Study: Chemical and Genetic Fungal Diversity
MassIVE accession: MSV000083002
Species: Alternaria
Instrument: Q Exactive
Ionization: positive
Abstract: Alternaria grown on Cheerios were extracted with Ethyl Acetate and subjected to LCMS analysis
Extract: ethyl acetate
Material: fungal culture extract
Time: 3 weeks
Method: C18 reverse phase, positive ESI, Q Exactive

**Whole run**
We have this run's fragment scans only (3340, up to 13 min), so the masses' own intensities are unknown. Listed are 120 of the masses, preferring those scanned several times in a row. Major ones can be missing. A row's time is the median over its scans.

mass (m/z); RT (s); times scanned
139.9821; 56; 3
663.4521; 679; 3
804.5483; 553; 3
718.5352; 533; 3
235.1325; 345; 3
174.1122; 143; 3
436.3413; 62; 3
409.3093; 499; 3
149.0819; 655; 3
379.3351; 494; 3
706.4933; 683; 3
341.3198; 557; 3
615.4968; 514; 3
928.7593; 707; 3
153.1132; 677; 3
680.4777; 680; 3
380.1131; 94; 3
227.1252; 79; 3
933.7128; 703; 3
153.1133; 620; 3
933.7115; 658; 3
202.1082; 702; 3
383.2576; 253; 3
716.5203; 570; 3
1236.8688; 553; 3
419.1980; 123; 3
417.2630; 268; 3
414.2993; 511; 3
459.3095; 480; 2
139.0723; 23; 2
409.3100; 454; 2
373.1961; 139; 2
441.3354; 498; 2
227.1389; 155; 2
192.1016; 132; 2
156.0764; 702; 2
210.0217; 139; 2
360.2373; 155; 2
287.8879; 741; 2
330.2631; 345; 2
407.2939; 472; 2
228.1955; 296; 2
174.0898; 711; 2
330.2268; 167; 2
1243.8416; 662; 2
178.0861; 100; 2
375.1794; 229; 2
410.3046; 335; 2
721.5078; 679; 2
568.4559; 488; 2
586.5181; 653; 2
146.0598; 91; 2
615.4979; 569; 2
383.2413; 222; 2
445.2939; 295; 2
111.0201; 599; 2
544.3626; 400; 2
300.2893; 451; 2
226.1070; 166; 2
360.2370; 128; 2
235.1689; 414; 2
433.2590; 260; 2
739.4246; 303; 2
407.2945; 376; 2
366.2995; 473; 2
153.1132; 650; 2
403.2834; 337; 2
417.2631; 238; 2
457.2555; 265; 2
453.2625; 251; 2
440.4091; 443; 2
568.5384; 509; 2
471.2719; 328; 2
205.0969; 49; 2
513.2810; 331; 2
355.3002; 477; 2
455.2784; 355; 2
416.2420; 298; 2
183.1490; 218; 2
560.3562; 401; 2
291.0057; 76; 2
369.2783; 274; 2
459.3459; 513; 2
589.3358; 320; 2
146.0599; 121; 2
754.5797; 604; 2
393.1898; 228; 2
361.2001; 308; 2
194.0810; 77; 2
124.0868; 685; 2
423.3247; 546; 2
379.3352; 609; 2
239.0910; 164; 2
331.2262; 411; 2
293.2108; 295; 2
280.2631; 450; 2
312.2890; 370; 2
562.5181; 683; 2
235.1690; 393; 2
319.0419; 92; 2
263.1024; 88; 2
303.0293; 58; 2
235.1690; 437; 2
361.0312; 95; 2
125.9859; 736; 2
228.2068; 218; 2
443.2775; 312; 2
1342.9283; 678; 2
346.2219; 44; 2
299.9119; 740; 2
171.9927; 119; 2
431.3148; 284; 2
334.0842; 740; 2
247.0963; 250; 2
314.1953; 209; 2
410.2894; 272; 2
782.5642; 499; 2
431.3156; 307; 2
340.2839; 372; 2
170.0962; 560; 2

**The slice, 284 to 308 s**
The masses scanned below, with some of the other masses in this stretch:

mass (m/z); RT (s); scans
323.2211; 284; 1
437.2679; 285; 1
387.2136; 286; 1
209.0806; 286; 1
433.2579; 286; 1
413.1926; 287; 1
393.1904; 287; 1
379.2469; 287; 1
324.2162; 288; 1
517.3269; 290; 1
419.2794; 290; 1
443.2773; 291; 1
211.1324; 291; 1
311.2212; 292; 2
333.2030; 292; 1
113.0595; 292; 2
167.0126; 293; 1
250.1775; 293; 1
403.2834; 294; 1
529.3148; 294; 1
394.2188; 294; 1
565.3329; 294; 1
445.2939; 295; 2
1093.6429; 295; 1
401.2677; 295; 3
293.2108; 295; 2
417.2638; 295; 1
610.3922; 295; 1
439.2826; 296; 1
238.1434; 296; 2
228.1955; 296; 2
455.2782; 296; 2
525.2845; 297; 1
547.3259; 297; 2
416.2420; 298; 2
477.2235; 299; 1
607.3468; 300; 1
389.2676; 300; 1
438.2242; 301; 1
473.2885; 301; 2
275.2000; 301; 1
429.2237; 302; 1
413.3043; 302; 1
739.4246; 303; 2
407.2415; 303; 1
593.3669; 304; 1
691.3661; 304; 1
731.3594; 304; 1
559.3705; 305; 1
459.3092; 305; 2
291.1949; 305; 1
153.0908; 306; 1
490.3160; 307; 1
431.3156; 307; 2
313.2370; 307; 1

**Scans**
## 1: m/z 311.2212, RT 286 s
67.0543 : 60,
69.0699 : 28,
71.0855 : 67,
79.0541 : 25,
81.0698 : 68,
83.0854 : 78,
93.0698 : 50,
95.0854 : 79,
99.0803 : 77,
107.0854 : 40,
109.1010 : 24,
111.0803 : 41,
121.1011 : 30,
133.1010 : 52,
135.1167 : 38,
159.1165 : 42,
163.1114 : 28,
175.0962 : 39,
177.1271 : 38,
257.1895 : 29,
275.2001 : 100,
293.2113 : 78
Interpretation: The ion is C18H31O4+. (p = 1.00). Class: Fatty Acyls.
Peaks: 67.0543: C5H7+ | 69.0699: C5H9+ | 71.0855: C5H11+ | 79.0541: C6H7+ | 81.0698: C6H9+ | 83.0854: C6H11+ | 93.0698: C7H9+ | 95.0854: C7H11+ | 99.0803: C6H11O+ | 107.0854: C8H11+ | 109.1010: C8H13+ | 111.0803: C7H11O+ | 133.1010: C10H13+ | 135.1167: C10H15+ | 159.1165: C12H15+ | 163.1114: C11H15O+ | 175.0962: C8H15O4+ | 177.1271: C12H17O+ | 257.1895: C18H25O+ (loss of 3 H2O) | 275.2001: C18H27O2+ (loss of 2 H2O) | 293.2113: C18H29O3+ (loss of H2O)

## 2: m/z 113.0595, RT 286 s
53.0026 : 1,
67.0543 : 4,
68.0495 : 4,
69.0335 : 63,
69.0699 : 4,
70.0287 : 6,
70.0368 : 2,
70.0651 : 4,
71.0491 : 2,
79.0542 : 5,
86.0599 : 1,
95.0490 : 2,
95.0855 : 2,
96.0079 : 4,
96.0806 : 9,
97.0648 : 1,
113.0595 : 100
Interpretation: The ion is C6H9O2+. (p = 1.00).
Peaks: 67.0543: C5H7+ (loss of CH2O2) | 69.0335: C4H5O+ (loss of C2H4O) | 69.0699: C5H9+ (loss of CO2) | 113.0595: C6H9O2+ (precursor)
Ranked candidates for C6H10O3 [M+H-H2O]+: (Hydroxyethyl)methacrylate, C=C(C)C(=O)OCCO, p=39% | none of these, p=61%

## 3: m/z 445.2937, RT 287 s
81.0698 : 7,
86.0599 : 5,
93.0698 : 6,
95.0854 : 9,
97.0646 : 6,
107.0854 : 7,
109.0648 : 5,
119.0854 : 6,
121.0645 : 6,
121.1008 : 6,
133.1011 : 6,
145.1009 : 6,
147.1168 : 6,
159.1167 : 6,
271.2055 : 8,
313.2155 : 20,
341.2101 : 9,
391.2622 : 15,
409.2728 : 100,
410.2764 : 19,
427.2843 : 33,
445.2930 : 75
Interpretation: The ion is C27H41O5+. (p = 1.00).
Peaks: 81.0698: C6H9+ | 93.0698: C7H9+ | 95.0854: C7H11+ | 97.0646: C6H9O+ | 107.0854: C8H11+ | 109.0648: C7H9O+ | 119.0854: C9H11+ | 121.0645: C8H9O+ | 133.1011: C10H13+ | 145.1009: C11H13+ | 147.1168: C11H15+ | 159.1167: C12H15+ | 271.2055: C19H27O+ | 313.2155: C21H29O2+ | 341.2101: C22H29O3+ | 391.2622: C27H35O2+ (loss of 3 H2O) | 409.2728: C27H37O3+ (loss of 2 H2O) | 427.2843: C27H39O4+ (loss of H2O) | 445.2930: C27H41O5+ (precursor)

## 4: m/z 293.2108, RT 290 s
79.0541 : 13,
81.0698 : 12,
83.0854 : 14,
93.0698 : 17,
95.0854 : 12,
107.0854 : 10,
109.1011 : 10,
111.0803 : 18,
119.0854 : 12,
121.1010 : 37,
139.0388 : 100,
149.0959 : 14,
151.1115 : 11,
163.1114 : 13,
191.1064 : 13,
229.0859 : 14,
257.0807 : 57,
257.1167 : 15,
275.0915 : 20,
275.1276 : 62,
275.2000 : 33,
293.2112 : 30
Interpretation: The ion is C18H29O3+. (p = 0.98).
Peaks: 79.0541: C6H7+ | 81.0698: C6H9+ | 83.0854: C6H11+ | 93.0698: C7H9+ | 95.0854: C7H11+ | 107.0854: C8H11+ | 109.1011: C8H13+ | 111.0803: C7H11O+ | 119.0854: C9H11+ | 139.0388: C7H7O3+ | 149.0959: C10H13O+ | 151.1115: C10H15O+ | 163.1114: C11H15O+ | 191.1064: C12H15O2+ | 275.2000: C18H27O2+ (loss of H2O) | 293.2112: C18H29O3+ (precursor)

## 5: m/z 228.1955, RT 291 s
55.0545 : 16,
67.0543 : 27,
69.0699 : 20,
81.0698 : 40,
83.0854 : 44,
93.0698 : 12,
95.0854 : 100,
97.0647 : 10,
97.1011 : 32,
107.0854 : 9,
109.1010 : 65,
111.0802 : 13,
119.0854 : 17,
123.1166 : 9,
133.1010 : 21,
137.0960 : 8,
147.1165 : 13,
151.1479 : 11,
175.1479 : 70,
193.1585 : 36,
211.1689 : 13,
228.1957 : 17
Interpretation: The ion is C13H26NO2+. (p = 1.00). Class: Fatty Acyls.
Peaks: 55.0545: C4H7+ | 67.0543: C5H7+ | 69.0699: C5H9+ | 81.0698: C6H9+ | 83.0854: C6H11+ | 93.0698: C7H9+ | 95.0854: C7H11+ | 97.0647: C6H9O+ | 97.1011: C7H13+ | 107.0854: C8H11+ | 109.1010: C8H13+ | 111.0802: C7H11O+ | 119.0854: C9H11+ | 123.1166: C9H15+ | 133.1010: C10H13+ | 147.1165: C11H15+ | 151.1479: C11H19+ (loss of C2H7NO2) | 175.1479: C13H19+ (loss of 2 H2O + NH3) | 193.1585: C13H21O+ (loss of H2O + NH3) | 211.1689: C13H23O2+ (loss of NH3) | 228.1957: C13H26NO2+ (precursor)

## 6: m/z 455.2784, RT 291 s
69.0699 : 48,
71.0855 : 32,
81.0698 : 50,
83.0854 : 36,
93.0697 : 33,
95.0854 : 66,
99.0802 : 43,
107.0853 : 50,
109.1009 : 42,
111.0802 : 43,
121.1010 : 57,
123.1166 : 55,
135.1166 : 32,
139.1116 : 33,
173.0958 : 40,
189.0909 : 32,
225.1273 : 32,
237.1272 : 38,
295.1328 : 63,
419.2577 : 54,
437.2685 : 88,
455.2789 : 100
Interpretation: The ion is C28H39O5+. (p = 0.96).
Peaks: 69.0699: C5H9+ | 71.0855: C5H11+ | 81.0698: C6H9+ | 83.0854: C6H11+ | 93.0697: C7H9+ | 95.0854: C7H11+ | 99.0802: C6H11O+ | 107.0853: C8H11+ | 109.1009: C8H13+ | 111.0802: C7H11O+ | 123.1166: C9H15+ | 135.1166: C10H15+ | 139.1116: C9H15O+ | 173.0958: C12H13O+ | 189.0909: C12H13O2+ | 225.1273: C16H17O+ | 237.1272: C17H17O+ | 295.1328: C19H19O3+ | 419.2577: C28H35O3+ (loss of 2 H2O) | 437.2685: C28H37O4+ (loss of H2O) | 455.2789: C28H39O5+ (precursor)

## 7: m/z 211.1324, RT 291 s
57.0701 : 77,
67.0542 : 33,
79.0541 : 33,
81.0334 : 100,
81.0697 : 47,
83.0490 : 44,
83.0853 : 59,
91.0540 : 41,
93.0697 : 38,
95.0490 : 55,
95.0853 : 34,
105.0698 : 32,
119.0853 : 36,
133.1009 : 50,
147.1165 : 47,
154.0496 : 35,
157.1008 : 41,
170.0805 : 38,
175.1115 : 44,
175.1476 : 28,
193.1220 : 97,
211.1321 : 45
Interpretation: Losses from the precursor: H2O to 193.1220, 2 H2O to 175.1115, 3 H2O to 157.1008, CH2O2 + H2O to 147.1165. Fragments with one fitting formula: 147.1165 C11H15+, 133.1009 C10H13+, 119.0853 C9H11+, 105.0698 C8H9+, 95.0853 C7H11+, 95.0490 C6H7O+, 93.0697 C7H9+, 91.0540 C7H7+, 83.0853 C6H11+, 83.0490 C5H7O+, 81.0697 C6H9+, 81.0334 C5H5O+, 79.0541 C6H7+, 67.0542 C5H7+, 57.0701 C4H9+. Possible markers: 91.0540 (benzyl or tropylium).

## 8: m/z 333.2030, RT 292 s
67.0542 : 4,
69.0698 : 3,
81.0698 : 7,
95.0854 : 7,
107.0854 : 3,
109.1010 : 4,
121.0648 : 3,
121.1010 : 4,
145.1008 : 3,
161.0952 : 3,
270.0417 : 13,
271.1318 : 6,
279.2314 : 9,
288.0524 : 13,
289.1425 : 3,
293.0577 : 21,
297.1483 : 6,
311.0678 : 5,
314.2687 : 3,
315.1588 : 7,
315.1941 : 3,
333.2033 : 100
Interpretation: Ion C18H30NaO4+, likely [M+Na]+ of C18H30O4; structure open.

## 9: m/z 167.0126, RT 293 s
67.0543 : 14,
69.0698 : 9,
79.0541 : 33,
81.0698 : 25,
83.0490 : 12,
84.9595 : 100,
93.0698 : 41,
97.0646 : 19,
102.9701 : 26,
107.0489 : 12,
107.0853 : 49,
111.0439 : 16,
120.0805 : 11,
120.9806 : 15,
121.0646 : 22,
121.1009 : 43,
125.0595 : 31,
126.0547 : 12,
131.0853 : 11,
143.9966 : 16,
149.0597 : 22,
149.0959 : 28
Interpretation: Reads as inorganic or metal-containing ion. This scan alone may not settle the call. (p = 0.78)

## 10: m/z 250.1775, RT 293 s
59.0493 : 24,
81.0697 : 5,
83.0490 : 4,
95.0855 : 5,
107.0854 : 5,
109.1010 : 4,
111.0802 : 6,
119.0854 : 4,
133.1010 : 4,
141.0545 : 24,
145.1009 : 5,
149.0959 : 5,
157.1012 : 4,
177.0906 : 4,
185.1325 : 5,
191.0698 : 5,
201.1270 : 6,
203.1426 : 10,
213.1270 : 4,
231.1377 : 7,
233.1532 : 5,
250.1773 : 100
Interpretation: The ion is C13H25NNaO2+. This ion alone may not settle the call. (p = 0.97).
Peaks: 59.0493: C3H7O+ | 81.0697: C6H9+ | 83.0490: C5H7O+ | 95.0855: C7H11+ | 107.0854: C8H11+ | 109.1010: C8H13+ | 111.0802: C7H11O+ | 119.0854: C9H11+ | 133.1010: C10H13+ | 145.1009: C11H13+ | 149.0959: C10H13O+ | 250.1773: C13H25NNaO2+ (precursor)

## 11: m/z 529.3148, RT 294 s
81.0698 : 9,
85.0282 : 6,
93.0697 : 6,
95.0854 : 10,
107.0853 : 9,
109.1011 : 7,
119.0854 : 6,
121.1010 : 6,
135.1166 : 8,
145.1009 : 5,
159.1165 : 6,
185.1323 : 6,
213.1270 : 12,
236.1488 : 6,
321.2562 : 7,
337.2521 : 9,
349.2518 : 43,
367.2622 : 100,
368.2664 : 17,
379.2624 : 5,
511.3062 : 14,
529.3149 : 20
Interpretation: The ion is C31H45O7+. (p = 0.99).
Peaks: 81.0698: C6H9+ | 85.0282: C4H5O2+ | 93.0697: C7H9+ | 95.0854: C7H11+ | 107.0853: C8H11+ | 109.1011: C8H13+ | 119.0854: C9H11+ | 135.1166: C10H15+ | 145.1009: C11H13+ | 159.1165: C12H15+ | 185.1323: C14H17+ | 213.1270: C15H17O+ | 321.2562: C24H33+ | 337.2521: C24H33O+ | 349.2518: C25H33O+ | 367.2622: C25H35O2+ | 379.2624: C26H35O2+ | 511.3062: C31H43O6+ (loss of H2O) | 529.3149: C31H45O7+ (precursor)

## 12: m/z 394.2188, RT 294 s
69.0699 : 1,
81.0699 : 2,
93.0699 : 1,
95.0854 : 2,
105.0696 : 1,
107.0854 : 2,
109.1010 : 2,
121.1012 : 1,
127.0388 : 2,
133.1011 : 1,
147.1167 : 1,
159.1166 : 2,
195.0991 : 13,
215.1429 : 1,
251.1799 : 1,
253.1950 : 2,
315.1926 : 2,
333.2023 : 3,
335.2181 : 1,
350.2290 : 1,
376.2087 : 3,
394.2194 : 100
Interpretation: Ion formula probably C19H33NNaO6+. (p = 0.57).
Peaks: 69.0699: C5H9+ | 81.0699: C6H9+ | 93.0699: C7H9+ | 95.0854: C7H11+ | 105.0696: C8H9+ | 107.0854: C8H11+ | 109.1010: C8H13+ | 127.0388: C6H7O3+ | 133.1011: C10H13+ | 147.1167: C11H15+ | 159.1166: C12H15+ | 195.0991: C9H16NaO3+ | 215.1429: C15H19O+ | 315.1926: C18H28NaO3+ (loss of CH5NO3) | 333.2023: C18H30NaO4+ (loss of CH3NO2) | 335.2181: C18H32NaO4+ (loss of CHNO2) | 350.2290: C18H33NNaO4+ (loss of CO2) | 376.2087: C19H31NNaO5+ (loss of H2O) | 394.2194: C19H33NNaO6+ (precursor)

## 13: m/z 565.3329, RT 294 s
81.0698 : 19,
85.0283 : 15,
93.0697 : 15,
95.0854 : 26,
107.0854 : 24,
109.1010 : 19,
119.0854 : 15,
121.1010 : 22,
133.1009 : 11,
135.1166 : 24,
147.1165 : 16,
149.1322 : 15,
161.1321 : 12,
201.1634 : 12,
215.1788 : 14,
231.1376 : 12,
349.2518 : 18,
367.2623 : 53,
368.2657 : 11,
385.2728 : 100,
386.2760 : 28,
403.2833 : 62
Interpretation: Fragments with one fitting formula: 161.1321 C12H17+, 149.1322 C11H17+, 147.1165 C11H15+, 135.1166 C10H15+, 133.1009 C10H13+, 119.0854 C9H11+, 109.1010 C8H13+, 107.0854 C8H11+, 95.0854 C7H11+, 93.0697 C7H9+, 85.0283 C4H5O2+, 81.0698 C6H9+.

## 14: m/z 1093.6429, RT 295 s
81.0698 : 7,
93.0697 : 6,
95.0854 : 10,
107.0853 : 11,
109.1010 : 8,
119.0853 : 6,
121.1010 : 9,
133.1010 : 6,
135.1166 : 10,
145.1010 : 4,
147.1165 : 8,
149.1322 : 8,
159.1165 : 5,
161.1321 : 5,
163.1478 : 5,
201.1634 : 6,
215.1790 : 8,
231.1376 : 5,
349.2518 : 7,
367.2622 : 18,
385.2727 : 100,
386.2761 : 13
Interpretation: Fragments with one fitting formula: 163.1478 C12H19+, 159.1165 C12H15+, 149.1322 C11H17+, 147.1165 C11H15+, 135.1166 C10H15+, 133.1010 C10H13+, 119.0853 C9H11+, 109.1010 C8H13+, 107.0853 C8H11+, 95.0854 C7H11+, 93.0697 C7H9+, 81.0698 C6H9+.

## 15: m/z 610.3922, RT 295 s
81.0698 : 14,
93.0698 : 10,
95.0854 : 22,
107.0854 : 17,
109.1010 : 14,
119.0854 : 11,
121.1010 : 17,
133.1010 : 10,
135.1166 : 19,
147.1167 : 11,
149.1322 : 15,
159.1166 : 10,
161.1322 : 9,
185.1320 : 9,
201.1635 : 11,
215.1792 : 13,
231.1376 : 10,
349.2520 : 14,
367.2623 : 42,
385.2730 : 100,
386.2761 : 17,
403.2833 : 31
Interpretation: Fragments with one fitting formula: 161.1322 C12H17+, 159.1166 C12H15+, 149.1322 C11H17+, 147.1167 C11H15+, 135.1166 C10H15+, 133.1010 C10H13+, 119.0854 C9H11+, 109.1010 C8H13+, 107.0854 C8H11+, 95.0854 C7H11+, 93.0698 C7H9+, 81.0698 C6H9+.

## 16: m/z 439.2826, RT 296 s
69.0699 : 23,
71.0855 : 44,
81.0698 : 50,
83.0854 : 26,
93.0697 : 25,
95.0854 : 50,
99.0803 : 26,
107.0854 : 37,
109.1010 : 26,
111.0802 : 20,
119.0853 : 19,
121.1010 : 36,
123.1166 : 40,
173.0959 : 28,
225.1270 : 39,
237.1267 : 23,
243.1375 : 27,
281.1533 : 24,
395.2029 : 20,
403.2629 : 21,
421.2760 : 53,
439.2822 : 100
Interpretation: The ion is C28H39O4+. (p = 0.98).
Peaks: 69.0699: C5H9+ | 71.0855: C5H11+ | 81.0698: C6H9+ | 83.0854: C6H11+ | 93.0697: C7H9+ | 95.0854: C7H11+ | 99.0803: C6H11O+ | 107.0854: C8H11+ | 109.1010: C8H13+ | 111.0802: C7H11O+ | 119.0853: C9H11+ | 123.1166: C9H15+ | 173.0959: C12H13O+ | 225.1270: C16H17O+ | 237.1267: C17H17O+ | 243.1375: C16H19O2+ | 281.1533: C19H21O2+ | 403.2629: C28H35O2+ (loss of 2 H2O) | 439.2822: C28H39O4+ (precursor)

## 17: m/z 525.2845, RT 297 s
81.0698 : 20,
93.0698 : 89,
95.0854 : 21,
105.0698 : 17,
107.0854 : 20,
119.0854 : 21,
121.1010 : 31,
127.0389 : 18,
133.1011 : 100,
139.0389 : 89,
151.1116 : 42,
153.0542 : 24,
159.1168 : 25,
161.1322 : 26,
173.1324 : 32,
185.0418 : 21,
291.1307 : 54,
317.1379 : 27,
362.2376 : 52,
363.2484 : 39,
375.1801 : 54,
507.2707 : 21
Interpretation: Fragments with one fitting formula: 173.1324 C13H17+, 161.1322 C12H17+, 159.1168 C12H15+, 153.0542 C8H9O3+, 151.1116 C10H15O+, 139.0389 C7H7O3+, 133.1011 C10H13+, 127.0389 C6H7O3+, 119.0854 C9H11+, 107.0854 C8H11+, 105.0698 C8H9+, 95.0854 C7H11+, 93.0698 C7H9+, 81.0698 C6H9+.

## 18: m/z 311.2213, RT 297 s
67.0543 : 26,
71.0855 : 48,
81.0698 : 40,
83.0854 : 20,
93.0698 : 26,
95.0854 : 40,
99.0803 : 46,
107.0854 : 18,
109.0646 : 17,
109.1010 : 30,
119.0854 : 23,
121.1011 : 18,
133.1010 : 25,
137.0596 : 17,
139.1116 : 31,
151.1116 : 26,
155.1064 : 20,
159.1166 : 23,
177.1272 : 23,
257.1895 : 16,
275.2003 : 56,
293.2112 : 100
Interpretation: The ion is C18H31O4+. (p = 1.00).
Peaks: 67.0543: C5H7+ | 71.0855: C5H11+ | 81.0698: C6H9+ | 83.0854: C6H11+ | 93.0698: C7H9+ | 95.0854: C7H11+ | 99.0803: C6H11O+ | 107.0854: C8H11+ | 109.0646: C7H9O+ | 109.1010: C8H13+ | 119.0854: C9H11+ | 133.1010: C10H13+ | 137.0596: C8H9O2+ | 139.1116: C9H15O+ | 151.1116: C10H15O+ | 155.1064: C9H15O2+ | 159.1166: C12H15+ | 177.1272: C12H17O+ | 257.1895: C18H25O+ (loss of 3 H2O) | 275.2003: C18H27O2+ (loss of 2 H2O) | 293.2112: C18H29O3+ (loss of H2O)

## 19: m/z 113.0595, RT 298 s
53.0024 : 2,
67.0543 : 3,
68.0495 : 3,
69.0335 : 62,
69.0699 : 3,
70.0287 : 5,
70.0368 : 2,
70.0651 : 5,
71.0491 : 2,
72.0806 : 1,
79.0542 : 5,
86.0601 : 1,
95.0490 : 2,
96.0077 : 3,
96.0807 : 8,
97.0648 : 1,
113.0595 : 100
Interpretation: The ion is C6H9O2+. (p = 1.00).
Peaks: 67.0543: C5H7+ (loss of CH2O2) | 69.0335: C4H5O+ (loss of C2H4O) | 69.0699: C5H9+ (loss of CO2) | 113.0595: C6H9O2+ (precursor)
Ranked candidates for C6H10O3 [M+H-H2O]+: (Hydroxyethyl)methacrylate, C=C(C)C(=O)OCCO, p=39% | none of these, p=61%

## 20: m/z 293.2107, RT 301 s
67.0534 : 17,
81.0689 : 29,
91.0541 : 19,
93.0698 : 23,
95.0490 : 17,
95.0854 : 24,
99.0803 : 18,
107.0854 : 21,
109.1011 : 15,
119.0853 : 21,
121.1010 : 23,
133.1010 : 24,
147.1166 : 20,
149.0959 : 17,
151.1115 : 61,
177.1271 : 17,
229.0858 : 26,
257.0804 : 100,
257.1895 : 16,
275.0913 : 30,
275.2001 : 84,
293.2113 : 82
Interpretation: The ion is C18H29O3+. (p = 0.98).
Peaks: 67.0534: C5H7+ | 81.0689: C6H9+ | 91.0541: C7H7+ | 93.0698: C7H9+ | 95.0490: C6H7O+ | 95.0854: C7H11+ | 99.0803: C6H11O+ | 107.0854: C8H11+ | 109.1011: C8H13+ | 119.0853: C9H11+ | 133.1010: C10H13+ | 147.1166: C11H15+ | 149.0959: C10H13O+ | 151.1115: C10H15O+ | 177.1271: C12H17O+ | 257.1895: C18H25O+ (loss of 2 H2O) | 275.2001: C18H27O2+ (loss of H2O) | 293.2113: C18H29O3+ (precursor)

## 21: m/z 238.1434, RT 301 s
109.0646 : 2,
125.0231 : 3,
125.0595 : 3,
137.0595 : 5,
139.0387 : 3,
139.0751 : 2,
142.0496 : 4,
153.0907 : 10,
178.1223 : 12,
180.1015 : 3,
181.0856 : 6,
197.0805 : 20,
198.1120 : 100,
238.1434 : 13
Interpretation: The ion is C13H20NO3+. (p = 1.00).
Peaks: 137.0595: C8H9O2+ | 153.0907: C9H13O2+ (loss of C4H7NO) | 178.1223: C11H16NO+ (loss of C2H4O2) | 181.0856: C10H13O3+ (loss of C3H7N) | 198.1120: C10H16NO3+ (loss of C3H4) | 238.1434: C13H20NO3+ (precursor)

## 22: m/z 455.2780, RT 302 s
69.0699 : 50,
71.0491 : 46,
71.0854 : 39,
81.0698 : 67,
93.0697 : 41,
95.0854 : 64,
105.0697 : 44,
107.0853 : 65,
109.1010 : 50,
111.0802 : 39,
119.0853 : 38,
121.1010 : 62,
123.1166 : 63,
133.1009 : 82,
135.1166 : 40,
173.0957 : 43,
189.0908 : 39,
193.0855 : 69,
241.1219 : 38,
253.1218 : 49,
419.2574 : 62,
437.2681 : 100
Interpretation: The ion is C28H39O5+. (p = 0.96).
Peaks: 69.0699: C5H9+ | 71.0491: C4H7O+ | 71.0854: C5H11+ | 81.0698: C6H9+ | 93.0697: C7H9+ | 95.0854: C7H11+ | 105.0697: C8H9+ | 107.0853: C8H11+ | 109.1010: C8H13+ | 111.0802: C7H11O+ | 119.0853: C9H11+ | 123.1166: C9H15+ | 133.1009: C10H13+ | 135.1166: C10H15+ | 173.0957: C12H13O+ | 189.0908: C12H13O2+ | 193.0855: C11H13O3+ | 241.1219: C16H17O2+ | 253.1218: C17H17O2+ | 419.2574: C28H35O3+ (loss of 2 H2O) | 437.2681: C28H37O4+ (loss of H2O)

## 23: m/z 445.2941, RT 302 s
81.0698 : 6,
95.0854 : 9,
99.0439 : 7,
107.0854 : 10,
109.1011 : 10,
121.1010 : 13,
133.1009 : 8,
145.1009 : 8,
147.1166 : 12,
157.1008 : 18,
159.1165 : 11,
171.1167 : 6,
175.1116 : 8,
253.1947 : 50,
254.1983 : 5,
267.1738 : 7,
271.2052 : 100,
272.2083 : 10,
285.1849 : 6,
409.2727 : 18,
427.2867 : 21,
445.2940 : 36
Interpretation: The ion is C27H41O5+. (p = 1.00).
Peaks: 81.0698: C6H9+ | 95.0854: C7H11+ | 99.0439: C5H7O2+ | 107.0854: C8H11+ | 109.1011: C8H13+ | 133.1009: C10H13+ | 145.1009: C11H13+ | 147.1166: C11H15+ | 157.1008: C12H13+ | 159.1165: C12H15+ | 171.1167: C13H15+ | 175.1116: C12H15O+ | 253.1947: C19H25+ | 267.1738: C19H23O+ | 271.2052: C19H27O+ | 285.1849: C19H25O2+ | 409.2727: C27H37O3+ (loss of 2 H2O) | 445.2940: C27H41O5+ (precursor)

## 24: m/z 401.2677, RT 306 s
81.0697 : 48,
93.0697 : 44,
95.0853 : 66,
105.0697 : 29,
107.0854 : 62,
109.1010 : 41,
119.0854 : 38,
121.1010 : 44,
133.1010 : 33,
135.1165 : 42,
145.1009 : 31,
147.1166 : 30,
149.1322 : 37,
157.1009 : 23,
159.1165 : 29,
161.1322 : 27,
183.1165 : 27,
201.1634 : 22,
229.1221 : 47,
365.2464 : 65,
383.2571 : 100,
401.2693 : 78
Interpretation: Level 3: related to the [M+H-H2O]+ ion of terpestacin, CC1=CCC2(C)C(=O)C(O)=C(C(C)CO)C2CC=C(C)C(O)CCC(C)=CCC1, with +O (+15.9949 Da). 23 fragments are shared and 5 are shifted. That gives C25H37O4+. Probably an extra oxygen (hydroxylated or oxidized form); the site is not known. The link is tentative.
Peaks: 81.0697: C6H9+ | 93.0697: C7H9+ | 95.0853: C7H11+ | 105.0697: C8H9+ | 107.0854: C8H11+ | 109.1010: C8H13+ | 119.0854: C9H11+ | 133.1010: C10H13+ | 135.1165: C10H15+ | 145.1009: C11H13+ | 147.1166: C11H15+ | 149.1322: C11H17+ | 157.1009: C12H13+ | 159.1165: C12H15+ | 161.1322: C12H17+ | 201.1634: C15H21+ | 229.1221: C15H17O2+ | 365.2464: C25H33O2+ (loss of 2 H2O) | 383.2571: C25H35O3+ (loss of H2O) | 401.2693: C25H37O4+ (precursor)

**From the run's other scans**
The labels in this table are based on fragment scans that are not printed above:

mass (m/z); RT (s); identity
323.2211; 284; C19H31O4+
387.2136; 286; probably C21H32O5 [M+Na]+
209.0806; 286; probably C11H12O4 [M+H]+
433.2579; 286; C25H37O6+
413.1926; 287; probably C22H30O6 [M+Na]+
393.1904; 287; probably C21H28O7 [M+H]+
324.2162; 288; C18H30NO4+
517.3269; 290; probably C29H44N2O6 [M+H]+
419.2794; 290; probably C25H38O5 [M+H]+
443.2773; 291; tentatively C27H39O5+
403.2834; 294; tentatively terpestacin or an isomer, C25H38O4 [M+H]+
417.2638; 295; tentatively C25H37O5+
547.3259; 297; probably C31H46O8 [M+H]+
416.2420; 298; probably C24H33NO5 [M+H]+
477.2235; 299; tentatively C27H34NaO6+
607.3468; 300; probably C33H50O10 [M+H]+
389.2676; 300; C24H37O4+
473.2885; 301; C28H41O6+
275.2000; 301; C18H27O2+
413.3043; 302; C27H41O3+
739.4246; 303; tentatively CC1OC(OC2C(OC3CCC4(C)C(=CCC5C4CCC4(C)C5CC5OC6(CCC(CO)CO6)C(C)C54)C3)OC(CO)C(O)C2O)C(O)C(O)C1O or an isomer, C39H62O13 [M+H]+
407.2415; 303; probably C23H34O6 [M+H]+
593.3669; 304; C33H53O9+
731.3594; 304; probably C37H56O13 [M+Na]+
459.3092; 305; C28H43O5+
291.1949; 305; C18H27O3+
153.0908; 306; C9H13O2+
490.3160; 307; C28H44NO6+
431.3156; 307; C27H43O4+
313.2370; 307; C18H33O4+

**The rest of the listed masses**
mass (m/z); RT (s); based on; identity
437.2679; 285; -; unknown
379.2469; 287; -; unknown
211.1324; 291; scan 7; unknown
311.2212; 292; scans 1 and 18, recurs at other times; C18H31O4+ (perhaps background, or a peak's tail)
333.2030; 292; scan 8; probably C18H30O4 [M+Na]+
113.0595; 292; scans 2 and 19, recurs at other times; C6H9O2+ (perhaps background, or a peak's tail)
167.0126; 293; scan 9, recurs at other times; probably an inorganic or metal-containing ion (perhaps background, or a peak's tail)
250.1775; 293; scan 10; probably C13H25NNaO2+
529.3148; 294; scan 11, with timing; probably [M+H-H2O]+ of the molecule that gives 547.3259 (C31H46O8)
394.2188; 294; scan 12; tentatively C19H33NNaO6+
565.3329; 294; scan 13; unknown
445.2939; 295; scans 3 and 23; C27H41O5+
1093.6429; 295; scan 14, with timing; probably [2M+H]+ of the molecule that gives 547.3259 (C31H46O8)
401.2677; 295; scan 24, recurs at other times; C25H37O4+ (perhaps background, or a peak's tail)
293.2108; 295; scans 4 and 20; C18H29O3+
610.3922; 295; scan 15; unknown
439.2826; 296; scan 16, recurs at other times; C28H39O4+ (perhaps background, or a peak's tail)
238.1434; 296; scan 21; C13H20NO3+
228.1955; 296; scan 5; C13H26NO2+
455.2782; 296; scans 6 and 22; C28H39O5+
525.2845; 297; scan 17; unknown
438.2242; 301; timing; probably [M+Na]+ of the molecule that gives 416.2420 (C24H33NO5)
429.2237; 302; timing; probably [M+Na]+ of the molecule that gives 407.2415 (C23H34O6)
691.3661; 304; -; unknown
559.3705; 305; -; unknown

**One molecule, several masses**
- At 297 s, 3 masses probably come from one molecule, C31H46O8: 547.3259 [M+H]+, 529.3148 [M+H-H2O]+ and 1093.6429 [2M+H]+.
- At 298 s, 2 masses probably come from one molecule, C24H33NO5: 416.2420 [M+H]+ and 438.2242 [M+Na]+.
- At 303 s, 2 masses probably come from one molecule, C23H34O6: 407.2415 [M+H]+ and 429.2237 [M+Na]+.